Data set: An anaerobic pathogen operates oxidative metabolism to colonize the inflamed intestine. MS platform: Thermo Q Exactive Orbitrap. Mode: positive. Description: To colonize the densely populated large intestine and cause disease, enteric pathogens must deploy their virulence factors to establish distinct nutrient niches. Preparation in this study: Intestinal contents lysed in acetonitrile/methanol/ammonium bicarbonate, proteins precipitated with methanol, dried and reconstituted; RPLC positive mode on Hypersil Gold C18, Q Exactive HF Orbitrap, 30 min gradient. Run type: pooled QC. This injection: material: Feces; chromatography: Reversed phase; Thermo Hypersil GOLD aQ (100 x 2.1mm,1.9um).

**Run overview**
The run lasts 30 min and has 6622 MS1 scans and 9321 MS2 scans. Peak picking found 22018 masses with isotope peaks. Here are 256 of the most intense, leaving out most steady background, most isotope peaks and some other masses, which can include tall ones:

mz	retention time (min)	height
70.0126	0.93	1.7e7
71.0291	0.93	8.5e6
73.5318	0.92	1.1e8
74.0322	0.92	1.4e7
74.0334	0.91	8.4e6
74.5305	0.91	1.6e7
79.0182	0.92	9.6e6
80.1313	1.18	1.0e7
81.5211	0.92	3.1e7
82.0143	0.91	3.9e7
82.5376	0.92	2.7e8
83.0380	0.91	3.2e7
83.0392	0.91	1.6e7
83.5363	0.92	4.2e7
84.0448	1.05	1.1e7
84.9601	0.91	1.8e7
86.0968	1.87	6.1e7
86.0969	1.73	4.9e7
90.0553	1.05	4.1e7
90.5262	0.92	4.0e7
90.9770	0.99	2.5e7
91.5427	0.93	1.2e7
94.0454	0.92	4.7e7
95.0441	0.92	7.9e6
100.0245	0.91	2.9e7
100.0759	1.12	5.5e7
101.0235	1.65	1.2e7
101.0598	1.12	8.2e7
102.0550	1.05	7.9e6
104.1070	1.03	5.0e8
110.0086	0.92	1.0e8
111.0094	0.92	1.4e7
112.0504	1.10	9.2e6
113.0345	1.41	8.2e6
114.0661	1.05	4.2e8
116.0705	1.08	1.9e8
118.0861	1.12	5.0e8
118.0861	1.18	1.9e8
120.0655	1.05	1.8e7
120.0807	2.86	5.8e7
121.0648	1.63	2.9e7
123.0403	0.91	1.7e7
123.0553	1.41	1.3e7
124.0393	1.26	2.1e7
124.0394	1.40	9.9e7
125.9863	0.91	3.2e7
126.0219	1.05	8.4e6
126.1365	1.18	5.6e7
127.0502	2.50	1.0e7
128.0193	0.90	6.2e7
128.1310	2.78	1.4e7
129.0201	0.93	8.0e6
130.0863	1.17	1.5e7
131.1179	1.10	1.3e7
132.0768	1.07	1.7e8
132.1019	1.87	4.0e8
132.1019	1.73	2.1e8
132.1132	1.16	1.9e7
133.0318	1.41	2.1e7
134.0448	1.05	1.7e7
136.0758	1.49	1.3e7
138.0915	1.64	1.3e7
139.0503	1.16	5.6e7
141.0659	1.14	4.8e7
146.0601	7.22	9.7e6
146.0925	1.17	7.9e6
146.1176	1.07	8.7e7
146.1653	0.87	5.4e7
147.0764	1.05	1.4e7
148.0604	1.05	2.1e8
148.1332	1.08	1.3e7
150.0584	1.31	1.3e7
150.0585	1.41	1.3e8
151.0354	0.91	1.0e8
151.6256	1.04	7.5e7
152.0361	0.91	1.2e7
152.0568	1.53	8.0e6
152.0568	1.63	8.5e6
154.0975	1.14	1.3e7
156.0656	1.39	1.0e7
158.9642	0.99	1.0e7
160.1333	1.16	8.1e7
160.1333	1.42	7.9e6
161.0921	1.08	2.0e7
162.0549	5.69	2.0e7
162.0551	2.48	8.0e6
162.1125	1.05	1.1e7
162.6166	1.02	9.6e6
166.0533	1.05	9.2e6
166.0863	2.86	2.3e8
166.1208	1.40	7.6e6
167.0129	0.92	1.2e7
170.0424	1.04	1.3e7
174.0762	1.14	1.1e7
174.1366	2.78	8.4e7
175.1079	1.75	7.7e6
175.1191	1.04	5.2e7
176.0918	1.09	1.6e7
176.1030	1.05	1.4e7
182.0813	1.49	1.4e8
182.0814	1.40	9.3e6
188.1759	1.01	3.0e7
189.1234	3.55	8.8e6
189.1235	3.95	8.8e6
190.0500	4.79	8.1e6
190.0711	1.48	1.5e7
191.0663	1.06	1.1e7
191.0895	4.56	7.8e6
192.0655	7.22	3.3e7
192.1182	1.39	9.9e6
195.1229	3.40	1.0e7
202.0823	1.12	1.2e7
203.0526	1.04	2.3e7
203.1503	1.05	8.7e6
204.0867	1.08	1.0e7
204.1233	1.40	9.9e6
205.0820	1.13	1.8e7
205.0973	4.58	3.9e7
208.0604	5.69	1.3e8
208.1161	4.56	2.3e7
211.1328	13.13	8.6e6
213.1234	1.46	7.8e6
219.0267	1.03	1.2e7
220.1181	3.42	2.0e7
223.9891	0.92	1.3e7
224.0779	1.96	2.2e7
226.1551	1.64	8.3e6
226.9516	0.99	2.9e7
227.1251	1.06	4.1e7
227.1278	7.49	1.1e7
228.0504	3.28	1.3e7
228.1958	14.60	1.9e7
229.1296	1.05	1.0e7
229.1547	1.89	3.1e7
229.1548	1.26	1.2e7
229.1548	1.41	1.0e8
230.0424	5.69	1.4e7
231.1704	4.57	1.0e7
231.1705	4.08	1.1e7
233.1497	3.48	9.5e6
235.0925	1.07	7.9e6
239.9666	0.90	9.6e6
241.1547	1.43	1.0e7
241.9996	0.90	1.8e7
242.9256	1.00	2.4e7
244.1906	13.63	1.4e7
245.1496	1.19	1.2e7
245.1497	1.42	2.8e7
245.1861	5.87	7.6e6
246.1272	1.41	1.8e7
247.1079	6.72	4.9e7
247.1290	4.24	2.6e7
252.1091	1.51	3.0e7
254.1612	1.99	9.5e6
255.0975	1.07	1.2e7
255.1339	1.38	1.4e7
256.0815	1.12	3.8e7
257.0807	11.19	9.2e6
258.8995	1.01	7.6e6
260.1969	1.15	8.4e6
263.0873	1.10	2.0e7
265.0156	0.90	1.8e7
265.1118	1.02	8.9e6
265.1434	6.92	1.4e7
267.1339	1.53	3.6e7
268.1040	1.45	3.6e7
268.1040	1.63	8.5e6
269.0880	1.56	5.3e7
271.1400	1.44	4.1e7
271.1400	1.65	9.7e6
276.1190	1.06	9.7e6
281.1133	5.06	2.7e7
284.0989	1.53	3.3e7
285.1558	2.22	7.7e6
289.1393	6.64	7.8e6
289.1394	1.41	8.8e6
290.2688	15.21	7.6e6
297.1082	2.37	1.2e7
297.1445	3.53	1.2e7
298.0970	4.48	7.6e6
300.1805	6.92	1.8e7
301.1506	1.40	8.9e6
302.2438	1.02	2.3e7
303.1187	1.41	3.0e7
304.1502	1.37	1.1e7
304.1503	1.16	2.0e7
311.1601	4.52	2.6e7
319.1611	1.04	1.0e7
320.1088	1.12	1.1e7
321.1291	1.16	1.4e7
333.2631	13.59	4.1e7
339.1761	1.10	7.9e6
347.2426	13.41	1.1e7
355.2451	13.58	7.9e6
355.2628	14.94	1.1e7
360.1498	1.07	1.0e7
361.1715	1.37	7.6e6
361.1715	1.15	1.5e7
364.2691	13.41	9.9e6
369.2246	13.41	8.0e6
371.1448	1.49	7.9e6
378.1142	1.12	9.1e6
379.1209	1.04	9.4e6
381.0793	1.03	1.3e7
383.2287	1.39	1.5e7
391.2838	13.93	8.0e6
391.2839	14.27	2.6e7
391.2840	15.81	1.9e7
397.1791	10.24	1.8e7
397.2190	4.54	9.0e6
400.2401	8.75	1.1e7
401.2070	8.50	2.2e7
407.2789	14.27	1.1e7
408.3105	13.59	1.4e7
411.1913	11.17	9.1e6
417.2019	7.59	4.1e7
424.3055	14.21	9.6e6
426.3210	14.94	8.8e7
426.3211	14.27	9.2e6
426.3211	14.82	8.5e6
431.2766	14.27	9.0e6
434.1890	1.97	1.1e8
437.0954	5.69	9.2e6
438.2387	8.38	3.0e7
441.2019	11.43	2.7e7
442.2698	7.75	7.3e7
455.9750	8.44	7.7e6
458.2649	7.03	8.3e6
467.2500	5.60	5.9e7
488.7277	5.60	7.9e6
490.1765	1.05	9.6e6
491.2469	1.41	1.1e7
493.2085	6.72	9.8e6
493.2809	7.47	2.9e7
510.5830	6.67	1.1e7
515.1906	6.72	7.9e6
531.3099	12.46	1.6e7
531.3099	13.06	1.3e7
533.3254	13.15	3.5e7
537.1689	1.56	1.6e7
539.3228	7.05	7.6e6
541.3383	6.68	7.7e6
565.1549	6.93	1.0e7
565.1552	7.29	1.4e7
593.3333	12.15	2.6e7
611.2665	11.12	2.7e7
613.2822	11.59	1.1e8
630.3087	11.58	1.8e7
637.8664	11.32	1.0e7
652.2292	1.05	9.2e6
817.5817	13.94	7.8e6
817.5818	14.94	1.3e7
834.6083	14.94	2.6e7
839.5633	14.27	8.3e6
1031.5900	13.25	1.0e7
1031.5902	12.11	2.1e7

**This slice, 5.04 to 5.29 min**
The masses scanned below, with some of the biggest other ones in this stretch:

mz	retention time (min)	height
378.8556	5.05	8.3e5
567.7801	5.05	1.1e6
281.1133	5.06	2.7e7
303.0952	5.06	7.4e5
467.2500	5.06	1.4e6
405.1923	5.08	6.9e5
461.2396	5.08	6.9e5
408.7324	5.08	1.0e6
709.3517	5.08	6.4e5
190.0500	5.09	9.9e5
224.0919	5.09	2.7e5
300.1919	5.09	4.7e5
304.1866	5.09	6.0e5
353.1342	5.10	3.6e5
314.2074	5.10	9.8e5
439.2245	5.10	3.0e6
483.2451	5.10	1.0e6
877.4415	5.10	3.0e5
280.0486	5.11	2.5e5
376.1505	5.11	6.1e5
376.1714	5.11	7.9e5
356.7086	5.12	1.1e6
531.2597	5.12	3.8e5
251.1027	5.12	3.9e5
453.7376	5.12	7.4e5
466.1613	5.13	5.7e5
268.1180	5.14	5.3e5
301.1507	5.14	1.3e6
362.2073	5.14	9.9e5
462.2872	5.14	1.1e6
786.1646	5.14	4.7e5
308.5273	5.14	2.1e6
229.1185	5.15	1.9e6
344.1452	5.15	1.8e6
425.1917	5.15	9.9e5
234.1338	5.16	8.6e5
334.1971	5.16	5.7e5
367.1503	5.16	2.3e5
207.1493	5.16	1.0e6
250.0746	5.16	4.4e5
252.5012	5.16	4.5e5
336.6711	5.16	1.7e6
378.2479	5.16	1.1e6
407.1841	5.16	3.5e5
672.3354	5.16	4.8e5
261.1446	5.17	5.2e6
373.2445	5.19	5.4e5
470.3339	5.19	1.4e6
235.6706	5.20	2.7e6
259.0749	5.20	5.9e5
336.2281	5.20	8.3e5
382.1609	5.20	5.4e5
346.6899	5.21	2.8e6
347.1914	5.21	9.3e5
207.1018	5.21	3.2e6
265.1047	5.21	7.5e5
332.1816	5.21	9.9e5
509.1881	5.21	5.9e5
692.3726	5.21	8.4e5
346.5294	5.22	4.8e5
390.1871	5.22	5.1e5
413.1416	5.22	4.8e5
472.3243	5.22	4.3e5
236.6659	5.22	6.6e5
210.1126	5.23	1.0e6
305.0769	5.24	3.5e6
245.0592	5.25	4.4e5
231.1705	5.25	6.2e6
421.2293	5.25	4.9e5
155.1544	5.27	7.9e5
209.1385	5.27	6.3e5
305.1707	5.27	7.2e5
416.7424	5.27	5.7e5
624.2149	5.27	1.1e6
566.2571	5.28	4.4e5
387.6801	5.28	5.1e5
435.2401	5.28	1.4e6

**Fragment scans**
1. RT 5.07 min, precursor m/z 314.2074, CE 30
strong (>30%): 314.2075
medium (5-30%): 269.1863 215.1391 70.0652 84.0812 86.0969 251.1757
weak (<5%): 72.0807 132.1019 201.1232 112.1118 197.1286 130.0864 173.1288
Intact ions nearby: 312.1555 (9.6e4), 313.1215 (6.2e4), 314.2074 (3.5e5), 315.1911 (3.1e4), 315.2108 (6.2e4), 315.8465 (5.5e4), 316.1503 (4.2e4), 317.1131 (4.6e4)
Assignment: Likely formula C15H27N3O4 ([M+H]+, ion C15H28N3O4+). This scan alone may not settle the call. (p = 0.84).
Peak formulas, by exact mass: 70.0652 C4H8N+; 72.0807 C4H10N+; 84.0812 C5H10N+; 86.0969 C5H12N+; 112.1118 C7H14N+; 130.0864 C6H12NO2+; 132.1019 C6H14NO2+; 173.1288 C8H17N2O2+; 197.1286 C10H17N2O2+; 201.1232 C9H17N2O3+; 215.1391 C10H19N2O3+ (C5H9NO lost); 251.1757 C14H23N2O2+ (CH5NO2 lost); 269.1863 C14H25N2O3+ (CH3NO lost); 314.2075 C15H28N3O4+ (precursor)

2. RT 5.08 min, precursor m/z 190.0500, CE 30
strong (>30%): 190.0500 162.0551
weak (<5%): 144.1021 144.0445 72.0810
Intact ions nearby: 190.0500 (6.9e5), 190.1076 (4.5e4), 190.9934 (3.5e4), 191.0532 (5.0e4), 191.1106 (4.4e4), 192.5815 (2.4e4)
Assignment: Composition C10H8NO3+; not identified further. (p = 0.99).
Peak formulas, by exact mass: 162.0551 C9H8NO2+ (CO lost); 190.0500 C10H8NO3+ (precursor)

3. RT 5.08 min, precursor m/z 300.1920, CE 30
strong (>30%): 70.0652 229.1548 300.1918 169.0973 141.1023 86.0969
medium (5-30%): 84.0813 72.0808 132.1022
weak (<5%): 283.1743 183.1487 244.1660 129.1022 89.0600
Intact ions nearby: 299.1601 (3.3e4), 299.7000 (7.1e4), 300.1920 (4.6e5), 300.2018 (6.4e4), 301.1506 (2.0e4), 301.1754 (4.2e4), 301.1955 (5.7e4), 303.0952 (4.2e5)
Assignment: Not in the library, but it fragments like diprotin A (CCC(C)C(N)C(=O)N1CCCC1C(=O)NC(C(=O)O)C(C)CC) offset by -42.0470 = -C3H6. So [M+H]+ of C14H25N3O4. The link is tentative.
Peak formulas, by exact mass: 70.0652 C4H8N+; 72.0808 C4H10N+; 84.0813 C5H10N+; 86.0969 C5H12N+; 129.1022 C6H13N2O+; 132.1022 C6H14NO2+; 141.1023 C7H13N2O+; 169.0973 C8H13N2O2+; 183.1487 C10H19N2O+; 229.1548 C11H21N2O3+ (C3H5NO lost); 300.1918 C14H26N3O4+ (precursor)

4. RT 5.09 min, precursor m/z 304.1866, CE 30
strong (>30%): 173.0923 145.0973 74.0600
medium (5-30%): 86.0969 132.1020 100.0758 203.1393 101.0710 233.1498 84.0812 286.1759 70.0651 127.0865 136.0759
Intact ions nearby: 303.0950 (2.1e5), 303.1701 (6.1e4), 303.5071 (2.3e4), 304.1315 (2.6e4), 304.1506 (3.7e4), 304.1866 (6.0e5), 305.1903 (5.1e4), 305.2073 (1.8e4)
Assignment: Likely formula C13H25N3O5 ([M+H]+, ion C13H26N3O5+). (p = 0.99). Likely class: Polypeptides.
Peak formulas, by exact mass: 70.0651 C4H8N+; 74.0600 C3H8NO+; 84.0812 C5H10N+; 86.0969 C5H12N+; 100.0758 C5H10NO+; 101.0710 C4H9N2O+; 127.0865 C6H11N2O+; 132.1020 C6H14NO2+; 136.0759 C8H10NO+; 145.0973 C6H13N2O2+; 173.0923 C7H13N2O3+; 203.1393 C9H19N2O3+; 233.1498 C10H21N2O4+ (C3H5NO lost); 286.1759 C13H24N3O4+ (H2O lost)
Chance of each structure for C13H25N3O5 [M+H]+: Ala-Thr-Leu, CC(C)CC(NC(=O)C(NC(=O)C(C)N)C(C)O)C(=O)O 0.11; Thr-Ala-Leu, CC(C)CC(NC(=O)C(C)NC(=O)C(N)C(C)O)C(=O)O 0.06; Ala-Thr-Ile, CCC(C)C(NC(=O)C(NC(=O)C(C)N)C(C)O)C(=O)O 0.04; none of these 0.79

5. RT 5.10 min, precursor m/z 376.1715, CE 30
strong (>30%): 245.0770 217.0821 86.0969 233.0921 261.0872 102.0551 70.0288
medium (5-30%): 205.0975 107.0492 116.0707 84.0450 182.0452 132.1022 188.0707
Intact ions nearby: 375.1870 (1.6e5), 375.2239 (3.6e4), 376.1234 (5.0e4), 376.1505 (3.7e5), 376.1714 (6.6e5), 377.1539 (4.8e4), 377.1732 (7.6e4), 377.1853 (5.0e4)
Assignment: Likely formula C15H25N3O8 ([M+H]+, ion C15H26N3O8+). (p = 0.97).
Peak formulas, by exact mass: 70.0288 C3H4NO+; 84.0450 C4H6NO+; 86.0969 C5H12N+; 102.0551 C4H8NO2+; 107.0492 C7H7O+; 116.0707 C5H10NO2+; 132.1022 C6H14NO2+; 182.0452 C8H8NO4+; 188.0707 C11H10NO2+; 205.0975 C11H13N2O2+; 217.0821 C8H13N2O5+; 233.0921 C12H13N2O3+; 245.0770 C9H13N2O6+; 261.0872 C13H13N2O4+

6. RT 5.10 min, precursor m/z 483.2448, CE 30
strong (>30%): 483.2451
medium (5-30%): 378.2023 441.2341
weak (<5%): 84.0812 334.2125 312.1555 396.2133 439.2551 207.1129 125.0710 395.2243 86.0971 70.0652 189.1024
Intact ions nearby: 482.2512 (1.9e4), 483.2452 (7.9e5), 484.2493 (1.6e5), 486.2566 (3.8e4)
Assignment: Likely formula C22H34N4O8 ([M+H]+, ion C22H35N4O8+). (p = 0.82). Likely class: Carboxylic acids and derivatives.
Peak formulas, by exact mass: 70.0652 C4H8N+; 84.0812 C5H10N+; 86.0971 C5H12N+; 125.0710 C6H9N2O+; 189.1024 C11H13N2O+; 207.1129 C11H15N2O2+; 312.1555 C14H22N3O5+; 334.2125 C18H28N3O3+; 378.2023 C19H28N3O5+; 396.2133 C19H30N3O6+ (C3H5NO2 lost); 439.2551 C21H35N4O6+ (CO2 lost); 441.2341 C20H33N4O7+ (C2H2O lost); 483.2451 C22H35N4O8+ (precursor)

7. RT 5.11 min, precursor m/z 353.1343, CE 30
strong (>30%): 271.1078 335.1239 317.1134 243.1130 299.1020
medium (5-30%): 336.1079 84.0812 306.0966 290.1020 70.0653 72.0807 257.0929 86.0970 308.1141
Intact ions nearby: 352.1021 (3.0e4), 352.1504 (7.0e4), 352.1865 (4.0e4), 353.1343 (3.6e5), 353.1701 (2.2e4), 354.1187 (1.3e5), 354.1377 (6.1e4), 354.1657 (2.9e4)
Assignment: Composition C16H21N2O7+; not identified further. (p = 0.93).
Peak formulas, by exact mass: 70.0653 C4H8N+; 72.0807 C4H10N+; 84.0812 C5H10N+; 86.0970 C5H12N+; 243.1130 C14H15N2O2+; 257.0929 C14H13N2O3+; 271.1078 C15H15N2O3+; 290.1020 C15H16NO5+ (CH5NO2 lost); 299.1020 C16H15N2O4+ (3 H2O lost); 306.0966 C15H16NO6+ (CH5NO lost); 308.1141 C15H18NO6+ (CH3NO lost); 317.1134 C16H17N2O5+ (2 H2O lost); 335.1239 C16H19N2O6+ (H2O lost); 336.1079 C16H18NO7+ (NH3 lost)

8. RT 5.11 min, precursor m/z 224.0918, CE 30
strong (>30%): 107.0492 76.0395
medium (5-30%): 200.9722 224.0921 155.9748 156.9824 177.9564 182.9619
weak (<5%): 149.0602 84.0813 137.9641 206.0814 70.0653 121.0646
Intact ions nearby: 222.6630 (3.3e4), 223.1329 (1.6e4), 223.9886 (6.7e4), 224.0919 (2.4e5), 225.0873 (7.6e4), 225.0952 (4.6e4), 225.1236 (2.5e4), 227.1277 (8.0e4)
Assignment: [M+H]+ of C11H13NO4, probably 2-[3-(4-hydroxyphenyl)propanoylamino]acetic acid, O=C(O)CNC(=O)CCc1ccc(O)cc1. (p = 0.74).
Peak formulas, by exact mass: 76.0395 C2H6NO2+; 84.0813 C5H10N+; 107.0492 C7H7O+ hydroxybenzyl; 149.0602 C9H9O2+ (C2H5NO2 lost); 206.0814 C11H12NO3+ (H2O lost); 224.0921 C11H14NO4+ (precursor)
Chance of each structure for C11H13NO4 [M+H]+: 2-[3-(4-hydroxyphenyl)propanoylamino]acetic acid, O=C(O)CNC(=O)CCc1ccc(O)cc1 0.74; none of these 0.26

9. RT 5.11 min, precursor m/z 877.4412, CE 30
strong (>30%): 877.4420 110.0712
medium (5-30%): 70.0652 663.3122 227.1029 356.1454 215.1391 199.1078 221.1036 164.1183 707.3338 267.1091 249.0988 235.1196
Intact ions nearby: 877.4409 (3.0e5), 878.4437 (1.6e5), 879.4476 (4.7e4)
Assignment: Fragments with one fitting formula: 164.1183 C9H14N3+, 110.0712 C5H8N3+, 70.0652 C4H8N+. Often a marker: 110.0712 (histidine immonium), 70.0652 (proline immonium); isomers are possible.

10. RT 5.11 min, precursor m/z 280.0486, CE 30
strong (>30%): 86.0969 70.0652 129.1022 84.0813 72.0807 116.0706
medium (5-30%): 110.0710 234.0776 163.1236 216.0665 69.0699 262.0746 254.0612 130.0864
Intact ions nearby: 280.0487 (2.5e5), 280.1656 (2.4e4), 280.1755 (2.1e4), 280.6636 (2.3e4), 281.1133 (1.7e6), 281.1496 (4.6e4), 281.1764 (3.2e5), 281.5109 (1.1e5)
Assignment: Fragments with one fitting formula: 130.0864 C6H12NO2+, 116.0706 C5H10NO2+, 110.0710 C5H8N3+, 86.0969 C5H12N+, 84.0813 C5H10N+, 72.0807 C4H10N+, 70.0652 C4H8N+, 69.0699 C5H9+. Often a marker: 110.0710 (histidine immonium), 86.0969 (leucine or isoleucine immonium), 84.0813 (lysine or pipecolate immonium); isomers are possible.

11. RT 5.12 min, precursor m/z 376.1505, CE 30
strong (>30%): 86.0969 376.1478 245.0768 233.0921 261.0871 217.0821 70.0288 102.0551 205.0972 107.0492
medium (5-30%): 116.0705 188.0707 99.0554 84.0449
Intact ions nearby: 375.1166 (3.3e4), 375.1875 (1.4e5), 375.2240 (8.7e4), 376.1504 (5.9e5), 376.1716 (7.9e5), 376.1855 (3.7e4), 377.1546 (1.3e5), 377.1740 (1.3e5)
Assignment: Ranked ion formulas (unconfirmed): C18H22N3O6+, score 0.94. Top candidate: [M+H]+ of C18H21N3O6. Assuming C18H22N3O6+: fragments: 261.0871 C13H13N2O4+, 245.0768 C9H13N2O6+, 233.0921 C12H13N2O3+, 217.0821 C8H13N2O5+, 205.0972 C11H13N2O2+, 188.0707 C11H10NO2+, 116.0705 C5H10NO2+, 107.0492 C7H7O+, 102.0551 C4H8NO2+, 99.0554 C4H7N2O+, 86.0969 C5H12N+, 84.0449 C4H6NO+, 70.0288 C3H4NO+. The spectrum may be mixed.

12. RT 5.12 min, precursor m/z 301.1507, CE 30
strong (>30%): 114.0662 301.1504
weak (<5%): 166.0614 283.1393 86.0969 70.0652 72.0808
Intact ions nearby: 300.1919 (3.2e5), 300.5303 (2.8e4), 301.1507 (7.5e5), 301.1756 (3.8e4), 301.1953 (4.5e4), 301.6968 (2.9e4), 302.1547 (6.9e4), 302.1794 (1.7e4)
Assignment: Likely formula C12H20N4O5 ([M+H]+, ion C12H21N4O5+). (p = 0.84).
Peak formulas, by exact mass: 114.0662 C4H8N3O+; 166.0614 C7H8N3O2+; 301.1504 C12H21N4O5+ (precursor)

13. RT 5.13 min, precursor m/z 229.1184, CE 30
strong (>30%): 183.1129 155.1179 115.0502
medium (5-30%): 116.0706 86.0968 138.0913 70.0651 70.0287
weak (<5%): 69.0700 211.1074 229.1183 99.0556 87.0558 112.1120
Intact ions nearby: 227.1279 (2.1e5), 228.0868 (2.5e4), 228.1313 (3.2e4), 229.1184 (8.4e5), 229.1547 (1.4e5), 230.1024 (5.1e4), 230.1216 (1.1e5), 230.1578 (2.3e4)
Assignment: Likely formula C10H16N2O4 ([M+H]+, ion C10H17N2O4+). (p = 0.81).
Peak formulas, by exact mass: 69.0700 C5H9+; 70.0287 C3H4NO+; 70.0651 C4H8N+; 86.0968 C5H12N+; 99.0556 C4H7N2O+; 115.0502 C4H7N2O2+; 116.0706 C5H10NO2+; 138.0913 C8H12NO+ (C2H5NO3 lost); 155.1179 C8H15N2O+ (C2H2O3 lost); 183.1129 C9H15N2O2+ (CH2O2 lost); 211.1074 C10H15N2O3+ (H2O lost); 229.1183 C10H17N2O4+ (precursor)

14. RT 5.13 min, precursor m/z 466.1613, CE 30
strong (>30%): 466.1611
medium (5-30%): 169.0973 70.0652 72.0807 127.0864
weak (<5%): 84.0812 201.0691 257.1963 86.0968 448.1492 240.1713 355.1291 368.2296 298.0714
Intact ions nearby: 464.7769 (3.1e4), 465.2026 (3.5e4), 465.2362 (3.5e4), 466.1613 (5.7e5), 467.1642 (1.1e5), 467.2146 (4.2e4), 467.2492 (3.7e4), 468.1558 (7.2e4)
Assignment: Ranked ion formulas (unconfirmed): C24H24N3O7+, score 0.52; C25H28N3O2S2+, score 0.36. Top candidate: [M+H]+ of C24H23N3O7. Assuming C24H24N3O7+: assigned product ions: 448.1492 C24H22N3O6+, 355.1291 C19H19N2O5+, 298.0714 C16H12NO5+, 201.0691 C16H9+, 169.0973 C8H13N2O2+, 127.0864 C6H11N2O+, 86.0968 C5H12N+, 84.0812 C5H10N+, 72.0807 C4H10N+, 70.0652 C4H8N+.

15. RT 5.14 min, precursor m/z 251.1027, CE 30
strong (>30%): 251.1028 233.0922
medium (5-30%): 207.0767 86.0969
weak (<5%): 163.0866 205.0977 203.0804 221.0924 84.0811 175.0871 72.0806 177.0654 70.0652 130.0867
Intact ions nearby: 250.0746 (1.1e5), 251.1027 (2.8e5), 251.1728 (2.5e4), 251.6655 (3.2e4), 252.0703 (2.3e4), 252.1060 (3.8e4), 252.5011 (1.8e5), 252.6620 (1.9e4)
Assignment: Composition C12H15N2O4+; not identified further. (p = 0.99).
Peak formulas, by exact mass: 70.0652 C4H8N+; 72.0806 C4H10N+; 84.0811 C5H10N+; 130.0867 C6H12NO2+; 163.0866 C9H11N2O+ (C3H4O3 lost); 175.0871 C10H11N2O+ (C2H4O3 lost); 177.0654 C9H9N2O2+ (C3H6O2 lost); 205.0977 C11H13N2O2+ (CH2O2 lost); 207.0767 C10H11N2O3+ (C2H4O lost); 221.0924 C11H13N2O3+ (CH2O lost); 233.0922 C12H13N2O3+ (H2O lost); 251.1028 C12H15N2O4+ (precursor)

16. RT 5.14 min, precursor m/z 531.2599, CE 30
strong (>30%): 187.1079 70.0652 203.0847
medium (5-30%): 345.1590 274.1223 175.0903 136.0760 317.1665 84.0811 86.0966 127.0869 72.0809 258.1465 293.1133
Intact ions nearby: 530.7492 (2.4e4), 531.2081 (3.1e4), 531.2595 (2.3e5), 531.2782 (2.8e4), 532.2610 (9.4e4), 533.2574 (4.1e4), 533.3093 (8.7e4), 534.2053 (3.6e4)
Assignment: Fragments with one fitting formula: 136.0760 C8H10NO+, 127.0869 C6H11N2O+, 86.0966 C5H12N+, 84.0811 C5H10N+, 72.0809 C4H10N+, 70.0652 C4H8N+. Often a marker: 70.0652 (proline immonium); isomers are possible. Ranked ion formulas (unconfirmed): C22H39N6O7S+, score 0.08.

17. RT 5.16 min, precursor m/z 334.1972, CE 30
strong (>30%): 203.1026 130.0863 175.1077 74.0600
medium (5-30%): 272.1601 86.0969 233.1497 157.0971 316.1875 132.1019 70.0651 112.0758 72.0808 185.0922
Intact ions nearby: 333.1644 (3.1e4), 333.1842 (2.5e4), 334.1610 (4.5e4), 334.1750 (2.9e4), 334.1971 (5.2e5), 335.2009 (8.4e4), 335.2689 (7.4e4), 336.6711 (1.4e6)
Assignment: [M+H]+ of C14H27N3O6; a weak lead is Thr-Thr-Leu, CC(C)CC(NC(=O)C(NC(=O)C(N)C(C)O)C(C)O)C(=O)O or something close to it. (p = 0.51). Likely class: Polypeptides.
Peak formulas, by exact mass: 70.0651 C4H8N+; 72.0808 C4H10N+; 74.0600 C3H8NO+; 86.0969 C5H12N+; 112.0758 C6H10NO+; 130.0863 C6H12NO2+; 132.1019 C6H14NO2+; 157.0971 C7H13N2O2+; 175.1077 C7H15N2O3+; 185.0922 C8H13N2O3+; 203.1026 C8H15N2O4+; 233.1497 C10H21N2O4+; 272.1601 C12H22N3O4+ (C2H6O2 lost); 316.1875 C14H26N3O5+ (H2O lost)
Chance of each structure for C14H27N3O6 [M+H]+: Thr-Thr-Leu, CC(C)CC(NC(=O)C(NC(=O)C(N)C(C)O)C(C)O)C(=O)O 0.15; Thr-Thr-Ile, CCC(C)C(NC(=O)C(NC(=O)C(N)C(C)O)C(C)O)C(=O)O 0.11; none of these 0.74

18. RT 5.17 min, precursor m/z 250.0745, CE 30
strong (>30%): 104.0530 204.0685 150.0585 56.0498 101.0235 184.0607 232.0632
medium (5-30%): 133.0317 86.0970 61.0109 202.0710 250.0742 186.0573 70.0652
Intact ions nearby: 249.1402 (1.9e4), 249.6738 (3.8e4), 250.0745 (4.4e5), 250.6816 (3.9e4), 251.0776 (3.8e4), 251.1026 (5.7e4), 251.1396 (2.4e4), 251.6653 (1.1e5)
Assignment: [M+H]+ of C9H15NO5S, probably N-succinyl methionine, CSCCC(NC(=O)CCC(=O)O)C(=O)O. (p = 0.74).
Peak formulas, by exact mass: 56.0498 C3H6N+; 61.0109 C2H5S+; 70.0652 C4H8N+; 86.0970 C5H12N+; 101.0235 C4H5O3+; 104.0530 C4H10NS+; 133.0317 C5H9O2S+; 150.0585 C5H12NO2S+; 184.0607 C8H10NO4+; 202.0710 C8H12NO5+ (CH4S lost); 204.0685 C8H14NO3S+ (CH2O2 lost); 232.0632 C9H14NO4S+ (H2O lost); 250.0742 C9H16NO5S+ (precursor)
Chance of each structure for C9H15NO5S [M+H]+: N-succinyl methionine, CSCCC(NC(=O)CCC(=O)O)C(=O)O 0.74; none of these 0.26

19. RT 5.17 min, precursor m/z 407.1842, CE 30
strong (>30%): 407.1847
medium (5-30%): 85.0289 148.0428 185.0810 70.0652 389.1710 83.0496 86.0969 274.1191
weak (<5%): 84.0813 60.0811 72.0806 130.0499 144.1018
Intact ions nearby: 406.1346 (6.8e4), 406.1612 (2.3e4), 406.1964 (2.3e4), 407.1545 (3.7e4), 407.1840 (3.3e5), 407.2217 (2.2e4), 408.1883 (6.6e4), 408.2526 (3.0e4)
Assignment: Fragments with one fitting formula: 144.1018 C7H14NO2+, 130.0499 C5H8NO3+, 86.0969 C5H12N+, 85.0289 C4H5O2+, 84.0813 C5H10N+, 83.0496 C5H7O+, 72.0806 C4H10N+, 70.0652 C4H8N+, 60.0811 C3H10N+. Often a marker: 86.0969 (leucine or isoleucine immonium), 85.0289 (the acylcarnitine marker), 84.0813 (lysine or pipecolate immonium); isomers are possible. Ranked ion formulas (unconfirmed): C17H31N2O7S+, score 0.17.

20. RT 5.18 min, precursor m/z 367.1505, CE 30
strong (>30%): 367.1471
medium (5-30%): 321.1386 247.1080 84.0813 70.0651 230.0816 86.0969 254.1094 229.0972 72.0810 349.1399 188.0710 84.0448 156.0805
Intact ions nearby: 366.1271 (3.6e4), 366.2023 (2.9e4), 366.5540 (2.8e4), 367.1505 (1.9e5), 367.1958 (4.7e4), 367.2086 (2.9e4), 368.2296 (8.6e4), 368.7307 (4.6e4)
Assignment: Mass differences fit H2O to 349.1399. Fragments with one fitting formula: 156.0805 C11H10N+, 86.0969 C5H12N+, 84.0813 C5H10N+, 84.0448 C4H6NO+, 72.0810 C4H10N+, 70.0651 C4H8N+. Often a marker: 84.0813 (lysine or pipecolate immonium), 84.0448 (glutamate or glutamine fragment), 70.0651 (proline immonium); isomers are possible.

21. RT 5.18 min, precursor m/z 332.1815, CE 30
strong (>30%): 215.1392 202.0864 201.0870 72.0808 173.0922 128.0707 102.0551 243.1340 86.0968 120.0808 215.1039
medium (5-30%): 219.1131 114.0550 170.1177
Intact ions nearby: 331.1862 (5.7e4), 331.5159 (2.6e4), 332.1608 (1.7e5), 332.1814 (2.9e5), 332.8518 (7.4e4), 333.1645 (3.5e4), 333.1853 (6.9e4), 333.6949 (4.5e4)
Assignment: Tentative composition C14H26N3O6+. (p = 0.86).
Peak formulas, by exact mass: 72.0808 C4H10N+; 86.0968 C5H12N+; 102.0551 C4H8NO2+; 114.0550 C5H8NO2+; 120.0808 C8H10N+; 128.0707 C6H10NO2+; 170.1177 C9H16NO2+; 173.0922 C7H13N2O3+; 201.0870 C8H13N2O4+; 202.0864 C12H12NO2+; 215.1392 C10H19N2O3+; 219.1131 C12H15N2O2+; 243.1340 C11H19N2O4+ (C3H7NO2 lost)
Chance of each structure for C14H25N3O6 [M+H]+: Ile-Glu-Ala, CCC(C)C(N)C(=O)NC(CCC(=O)O)C(=O)NC(C)C(=O)O 0.09; Ala-Glu-Ile, CCC(C)C(NC(=O)C(CCC(=O)O)NC(=O)C(C)N)C(=O)O 0.07; none of these 0.84

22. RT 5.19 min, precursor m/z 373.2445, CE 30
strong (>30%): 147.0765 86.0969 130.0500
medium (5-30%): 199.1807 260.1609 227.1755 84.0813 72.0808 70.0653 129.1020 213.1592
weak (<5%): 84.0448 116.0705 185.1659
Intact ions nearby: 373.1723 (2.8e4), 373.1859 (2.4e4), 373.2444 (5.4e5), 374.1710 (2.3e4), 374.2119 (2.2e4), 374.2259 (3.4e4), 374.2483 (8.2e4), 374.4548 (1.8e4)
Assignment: Likely formula C17H32N4O5 ([M+H]+, ion C17H33N4O5+). (p = 0.97).
Peak formulas, by exact mass: 70.0653 C4H8N+; 72.0808 C4H10N+; 84.0448 C4H6NO+; 84.0813 C5H10N+; 86.0969 C5H12N+; 116.0705 C5H10NO2+; 129.1020 C6H13N2O+; 130.0500 C5H8NO3+; 147.0765 C5H11N2O3+; 185.1659 C10H21N2O+; 199.1807 C11H23N2O+; 213.1592 C11H21N2O2+; 227.1755 C12H23N2O2+; 260.1609 C11H22N3O4+

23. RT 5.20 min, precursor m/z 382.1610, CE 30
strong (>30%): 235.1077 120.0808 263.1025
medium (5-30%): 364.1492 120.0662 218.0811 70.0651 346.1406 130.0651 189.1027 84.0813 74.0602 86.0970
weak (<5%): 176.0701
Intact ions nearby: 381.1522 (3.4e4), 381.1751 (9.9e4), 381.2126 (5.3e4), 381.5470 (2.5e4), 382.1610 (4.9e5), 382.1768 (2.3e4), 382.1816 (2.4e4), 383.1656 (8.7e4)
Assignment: [M+H]+ of C17H23N3O7; probably Asp-Phe-Thr, CC(O)C(NC(=O)C(Cc1ccccc1)NC(=O)C(N)CC(=O)O)C(=O)O or a near isomer. (p = 0.74).
Peak formulas, by exact mass: 70.0651 C4H8N+; 74.0602 C3H8NO+; 84.0813 C5H10N+; 86.0970 C5H12N+; 120.0662 C4H10NO3+; 120.0808 C8H10N+; 130.0651 C9H8N+; 176.0701 C10H10NO2+; 189.1027 C11H13N2O+; 218.0811 C12H12NO3+; 235.1077 C12H15N2O3+; 263.1025 C13H15N2O4+; 346.1406 C17H20N3O5+ (2 H2O lost)

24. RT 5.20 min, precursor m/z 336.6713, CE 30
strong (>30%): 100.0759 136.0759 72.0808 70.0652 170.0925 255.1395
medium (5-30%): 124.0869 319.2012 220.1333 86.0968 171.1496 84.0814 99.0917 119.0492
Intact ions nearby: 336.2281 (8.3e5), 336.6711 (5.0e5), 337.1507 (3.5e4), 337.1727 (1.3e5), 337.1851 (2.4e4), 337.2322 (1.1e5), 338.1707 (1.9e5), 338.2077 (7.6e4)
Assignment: Fragments with one fitting formula: 136.0759 C8H10NO+, 124.0869 C6H10N3+, 100.0759 C5H10NO+, 99.0917 C5H11N2+, 86.0968 C5H12N+, 84.0814 C5H10N+, 72.0808 C4H10N+, 70.0652 C4H8N+. Often a marker: 136.0759 (tyrosine immonium), 70.0652 (proline immonium); isomers are possible. The spectrum may be mixed.

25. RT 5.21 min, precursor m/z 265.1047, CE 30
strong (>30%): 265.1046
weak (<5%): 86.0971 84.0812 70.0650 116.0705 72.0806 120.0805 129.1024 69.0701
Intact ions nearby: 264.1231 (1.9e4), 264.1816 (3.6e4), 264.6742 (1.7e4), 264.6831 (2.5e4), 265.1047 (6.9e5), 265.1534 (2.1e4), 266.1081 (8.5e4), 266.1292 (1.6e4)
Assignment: Fragments with one fitting formula: 129.1024 C6H13N2O+, 120.0805 C8H10N+, 116.0705 C5H10NO2+, 84.0812 C5H10N+, 72.0806 C4H10N+, 70.0650 C4H8N+, 69.0701 C5H9+. Often a marker: 120.0805 (phenylalanine immonium), 84.0812 (lysine or pipecolate immonium), 70.0650 (proline immonium); isomers are possible.

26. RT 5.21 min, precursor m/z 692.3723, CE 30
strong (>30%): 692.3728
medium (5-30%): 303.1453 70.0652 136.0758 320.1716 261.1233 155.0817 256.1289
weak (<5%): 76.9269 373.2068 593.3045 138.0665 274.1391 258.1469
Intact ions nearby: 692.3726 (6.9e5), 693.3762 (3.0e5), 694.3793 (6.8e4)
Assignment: Likely formula C31H49N9O9 ([M+H]+, ion C31H50N9O9+). (p = 0.88).
Peak formulas, by exact mass: 70.0652 C4H8N+; 136.0758 C8H10NO+; 138.0665 C6H8N3O+; 155.0817 C7H11N2O2+; 256.1289 C11H18N3O4+; 258.1469 C12H16N7+; 261.1233 C14H17N2O3+; 274.1391 C11H20N3O5+; 303.1453 C15H19N4O3+; 593.3045 C26H41N8O8+ (C5H9NO lost); 692.3728 C31H50N9O9+ (precursor)
Chance of each structure for C31H49N9O9 [M+H]+: CC(C)C(NC(=O)C(NC(=O)CNC(=O)C1CCCN1C(=O)C(CCCNC(=N)N)NC(=O)C(N)Cc1ccc(O)cc1)C(C)O)C(=O)O (in silico) 0.14; none of these 0.86

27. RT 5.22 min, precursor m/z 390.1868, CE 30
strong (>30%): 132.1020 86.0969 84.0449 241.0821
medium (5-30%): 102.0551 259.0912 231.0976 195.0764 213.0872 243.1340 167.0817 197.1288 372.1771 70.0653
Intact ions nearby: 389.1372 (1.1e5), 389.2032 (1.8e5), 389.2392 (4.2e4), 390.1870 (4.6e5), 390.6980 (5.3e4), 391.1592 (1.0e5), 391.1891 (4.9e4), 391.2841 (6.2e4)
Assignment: [M+H]+ of C16H27N3O8; a weak lead is Glu-Glu-Leu, CC(C)CC(NC(=O)C(CCC(=O)O)NC(=O)C(N)CCC(=O)O)C(=O)O or something close to it. (p = 0.52).
Peak formulas, by exact mass: 70.0653 C4H8N+; 84.0449 C4H6NO+; 86.0969 C5H12N+; 102.0551 C4H8NO2+; 132.1020 C6H14NO2+; 167.0817 C8H11N2O2+; 195.0764 C9H11N2O3+; 197.1288 C10H17N2O2+; 213.0872 C9H13N2O4+; 231.0976 C9H15N2O5+; 241.0821 C10H13N2O5+; 243.1340 C11H19N2O4+; 372.1771 C16H26N3O7+ (H2O lost)
Chance of each structure for C16H27N3O8 [M+H]+: Glu-Glu-Leu, CC(C)CC(NC(=O)C(CCC(=O)O)NC(=O)C(N)CCC(=O)O)C(=O)O 0.34; Glu-Glu-Ile, CCC(C)C(NC(=O)C(CCC(=O)O)NC(=O)C(N)CCC(=O)O)C(=O)O 0.10; none of these 0.56

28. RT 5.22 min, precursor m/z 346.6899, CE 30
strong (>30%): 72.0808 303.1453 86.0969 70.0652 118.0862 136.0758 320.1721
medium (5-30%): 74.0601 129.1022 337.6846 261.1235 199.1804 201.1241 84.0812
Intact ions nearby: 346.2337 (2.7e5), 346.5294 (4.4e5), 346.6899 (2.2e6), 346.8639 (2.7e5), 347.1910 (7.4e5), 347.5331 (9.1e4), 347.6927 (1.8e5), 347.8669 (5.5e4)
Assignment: Fragments with one fitting formula: 136.0758 C8H10NO+, 129.1022 C6H13N2O+, 118.0862 C5H12NO2+, 86.0969 C5H12N+, 84.0812 C5H10N+, 74.0601 C3H8NO+, 72.0808 C4H10N+, 70.0652 C4H8N+. Often a marker: 136.0758 (tyrosine immonium), 86.0969 (leucine or isoleucine immonium), 70.0652 (proline immonium); isomers are possible.

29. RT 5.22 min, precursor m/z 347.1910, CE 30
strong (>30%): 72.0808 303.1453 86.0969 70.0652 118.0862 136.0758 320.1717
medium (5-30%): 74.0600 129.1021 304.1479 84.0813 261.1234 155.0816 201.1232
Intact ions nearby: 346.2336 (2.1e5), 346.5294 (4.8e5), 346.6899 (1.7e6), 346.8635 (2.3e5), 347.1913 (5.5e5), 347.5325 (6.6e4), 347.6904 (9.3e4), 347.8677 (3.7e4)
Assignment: Fragments with one fitting formula: 155.0816 C7H11N2O2+, 136.0758 C8H10NO+, 129.1021 C6H13N2O+, 118.0862 C5H12NO2+, 86.0969 C5H12N+, 84.0813 C5H10N+, 74.0600 C3H8NO+, 72.0808 C4H10N+, 70.0652 C4H8N+. Often a marker: 136.0758 (tyrosine immonium), 86.0969 (leucine or isoleucine immonium), 70.0652 (proline immonium); isomers are possible. The spectrum may be mixed.

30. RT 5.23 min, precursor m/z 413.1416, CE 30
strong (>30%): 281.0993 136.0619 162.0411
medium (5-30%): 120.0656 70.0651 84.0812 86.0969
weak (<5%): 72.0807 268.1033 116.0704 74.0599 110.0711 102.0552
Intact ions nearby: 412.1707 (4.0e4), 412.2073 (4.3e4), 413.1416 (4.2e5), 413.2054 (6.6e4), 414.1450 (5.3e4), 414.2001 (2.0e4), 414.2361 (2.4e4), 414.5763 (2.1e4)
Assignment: [M+H]+ of C15H20N6O8, probably N6-Threonylcarbamoyladenosine, CC(O)C(NC(=O)Nc1ncnc2c1ncn2C1OC(CO)C(O)C1O)C(=O)O. (p = 0.75).
Peak formulas, by exact mass: 70.0651 C4H8N+; 72.0807 C4H10N+; 84.0812 C5H10N+; 86.0969 C5H12N+; 120.0656 C4H10NO3+; 136.0619 C5H6N5+ protonated adenine; 162.0411 C6H4N5O+; 281.0993 C10H13N6O4+
Chance of each structure for C15H20N6O8 [M+H]+: N6-Threonylcarbamoyladenosine, CC(O)C(NC(=O)Nc1ncnc2c1ncn2C1OC(CO)C(O)C1O)C(=O)O 0.75; none of these 0.25

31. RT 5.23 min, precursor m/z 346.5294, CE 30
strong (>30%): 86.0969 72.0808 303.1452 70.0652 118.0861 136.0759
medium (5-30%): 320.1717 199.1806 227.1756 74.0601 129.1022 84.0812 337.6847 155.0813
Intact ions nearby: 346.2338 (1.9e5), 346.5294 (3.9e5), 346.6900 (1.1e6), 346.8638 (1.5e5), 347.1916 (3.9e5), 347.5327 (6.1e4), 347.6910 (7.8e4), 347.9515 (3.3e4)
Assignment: Fragments with one fitting formula: 136.0759 C8H10NO+, 129.1022 C6H13N2O+, 118.0861 C5H12NO2+, 86.0969 C5H12N+, 84.0812 C5H10N+, 74.0601 C3H8NO+, 72.0808 C4H10N+, 70.0652 C4H8N+. Often a marker: 136.0759 (tyrosine immonium), 86.0969 (leucine or isoleucine immonium), 70.0652 (proline immonium); isomers are possible. The spectrum may be mixed.

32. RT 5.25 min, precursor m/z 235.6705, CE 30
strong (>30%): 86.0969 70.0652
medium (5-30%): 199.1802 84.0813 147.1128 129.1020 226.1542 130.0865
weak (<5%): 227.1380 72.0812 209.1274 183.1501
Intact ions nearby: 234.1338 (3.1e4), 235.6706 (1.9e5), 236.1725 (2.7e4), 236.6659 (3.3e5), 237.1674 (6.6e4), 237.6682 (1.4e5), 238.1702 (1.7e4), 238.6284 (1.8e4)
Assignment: Unknown.

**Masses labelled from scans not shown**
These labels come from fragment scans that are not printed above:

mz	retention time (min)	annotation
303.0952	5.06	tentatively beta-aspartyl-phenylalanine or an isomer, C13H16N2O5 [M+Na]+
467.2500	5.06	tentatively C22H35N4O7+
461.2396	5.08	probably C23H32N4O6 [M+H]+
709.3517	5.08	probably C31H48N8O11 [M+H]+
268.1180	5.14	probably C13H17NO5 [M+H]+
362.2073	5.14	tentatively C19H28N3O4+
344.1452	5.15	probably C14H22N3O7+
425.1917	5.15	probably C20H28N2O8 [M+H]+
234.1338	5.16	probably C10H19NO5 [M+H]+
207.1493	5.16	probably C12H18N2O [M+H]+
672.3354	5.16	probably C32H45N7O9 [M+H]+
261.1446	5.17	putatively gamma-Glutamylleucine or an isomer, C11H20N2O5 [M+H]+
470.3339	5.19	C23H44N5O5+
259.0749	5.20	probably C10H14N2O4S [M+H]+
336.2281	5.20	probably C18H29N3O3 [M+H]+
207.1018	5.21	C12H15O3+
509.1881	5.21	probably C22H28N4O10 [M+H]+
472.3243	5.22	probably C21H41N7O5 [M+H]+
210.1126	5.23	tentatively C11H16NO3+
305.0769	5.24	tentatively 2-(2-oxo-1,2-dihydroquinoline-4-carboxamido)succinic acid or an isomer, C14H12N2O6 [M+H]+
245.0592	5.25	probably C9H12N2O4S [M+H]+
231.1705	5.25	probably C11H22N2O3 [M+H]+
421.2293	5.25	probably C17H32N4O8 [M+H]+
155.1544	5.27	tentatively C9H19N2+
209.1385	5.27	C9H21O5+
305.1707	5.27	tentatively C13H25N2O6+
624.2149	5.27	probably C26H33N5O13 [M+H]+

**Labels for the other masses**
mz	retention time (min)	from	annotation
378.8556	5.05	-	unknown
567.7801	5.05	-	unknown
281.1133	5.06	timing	probably [M+H]+ of the molecule that gives 303.0952 (tentatively beta-aspartyl-phenylalanine or an isomer)
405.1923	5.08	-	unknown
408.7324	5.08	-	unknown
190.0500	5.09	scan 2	C10H8NO3+
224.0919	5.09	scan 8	likely 2-[3-(4-hydroxyphenyl)propanoylamino]acetic acid, C11H13NO4 [M+H]+
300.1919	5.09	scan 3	probably C14H25N3O4 [M+H]+
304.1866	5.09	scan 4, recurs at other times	probably C13H25N3O5 [M+H]+ (perhaps background, or a peak's tail)
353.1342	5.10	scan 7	C16H21N2O7+
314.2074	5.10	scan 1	probably C15H27N3O4 [M+H]+
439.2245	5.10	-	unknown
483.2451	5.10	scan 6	probably C22H34N4O8 [M+H]+
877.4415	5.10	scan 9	unknown
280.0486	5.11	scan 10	unknown
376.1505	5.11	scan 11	unknown
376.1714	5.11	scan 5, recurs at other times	probably C15H25N3O8 [M+H]+ (perhaps background, or a peak's tail)
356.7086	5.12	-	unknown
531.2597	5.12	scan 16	unknown
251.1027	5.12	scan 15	C12H15N2O4+
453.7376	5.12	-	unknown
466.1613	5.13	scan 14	unknown
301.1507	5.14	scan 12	probably C12H20N4O5 [M+H]+
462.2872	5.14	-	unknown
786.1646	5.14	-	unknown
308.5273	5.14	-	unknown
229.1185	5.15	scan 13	probably C10H16N2O4 [M+H]+
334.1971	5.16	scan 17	tentatively Thr-Thr-Leu or an isomer, C14H27N3O6 [M+H]+
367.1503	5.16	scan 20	unknown
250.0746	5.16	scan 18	likely N-succinyl methionine, C9H15NO5S [M+H]+
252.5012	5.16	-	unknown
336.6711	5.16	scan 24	unknown
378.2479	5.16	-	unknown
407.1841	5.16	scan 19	unknown
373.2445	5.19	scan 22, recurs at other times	probably C17H32N4O5 [M+H]+ (perhaps background, or a peak's tail)
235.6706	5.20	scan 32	unknown
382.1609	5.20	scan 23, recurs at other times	likely Asp-Phe-Thr or an isomer, C17H23N3O7 [M+H]+ (perhaps background, or a peak's tail)
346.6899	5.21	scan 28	unknown
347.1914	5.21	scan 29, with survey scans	probably an isotope peak of 346.6899
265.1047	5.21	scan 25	unknown
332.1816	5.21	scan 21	tentatively C14H26N3O6+
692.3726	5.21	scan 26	probably C31H49N9O9 [M+H]+
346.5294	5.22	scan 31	unknown
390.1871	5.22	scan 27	tentatively Glu-Glu-Leu or an isomer, C16H27N3O8 [M+H]+
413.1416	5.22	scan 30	likely N6-Threonylcarbamoyladenosine, C15H20N6O8 [M+H]+
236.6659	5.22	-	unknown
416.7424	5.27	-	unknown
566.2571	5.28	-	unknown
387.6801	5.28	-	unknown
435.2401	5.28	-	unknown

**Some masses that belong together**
- At 5.06 min, 2 masses probably come from one molecule, tentatively beta-aspartyl-phenylalanine or an isomer (C13H16N2O5): 303.0952 [M+Na]+ and 281.1133 [M+H]+.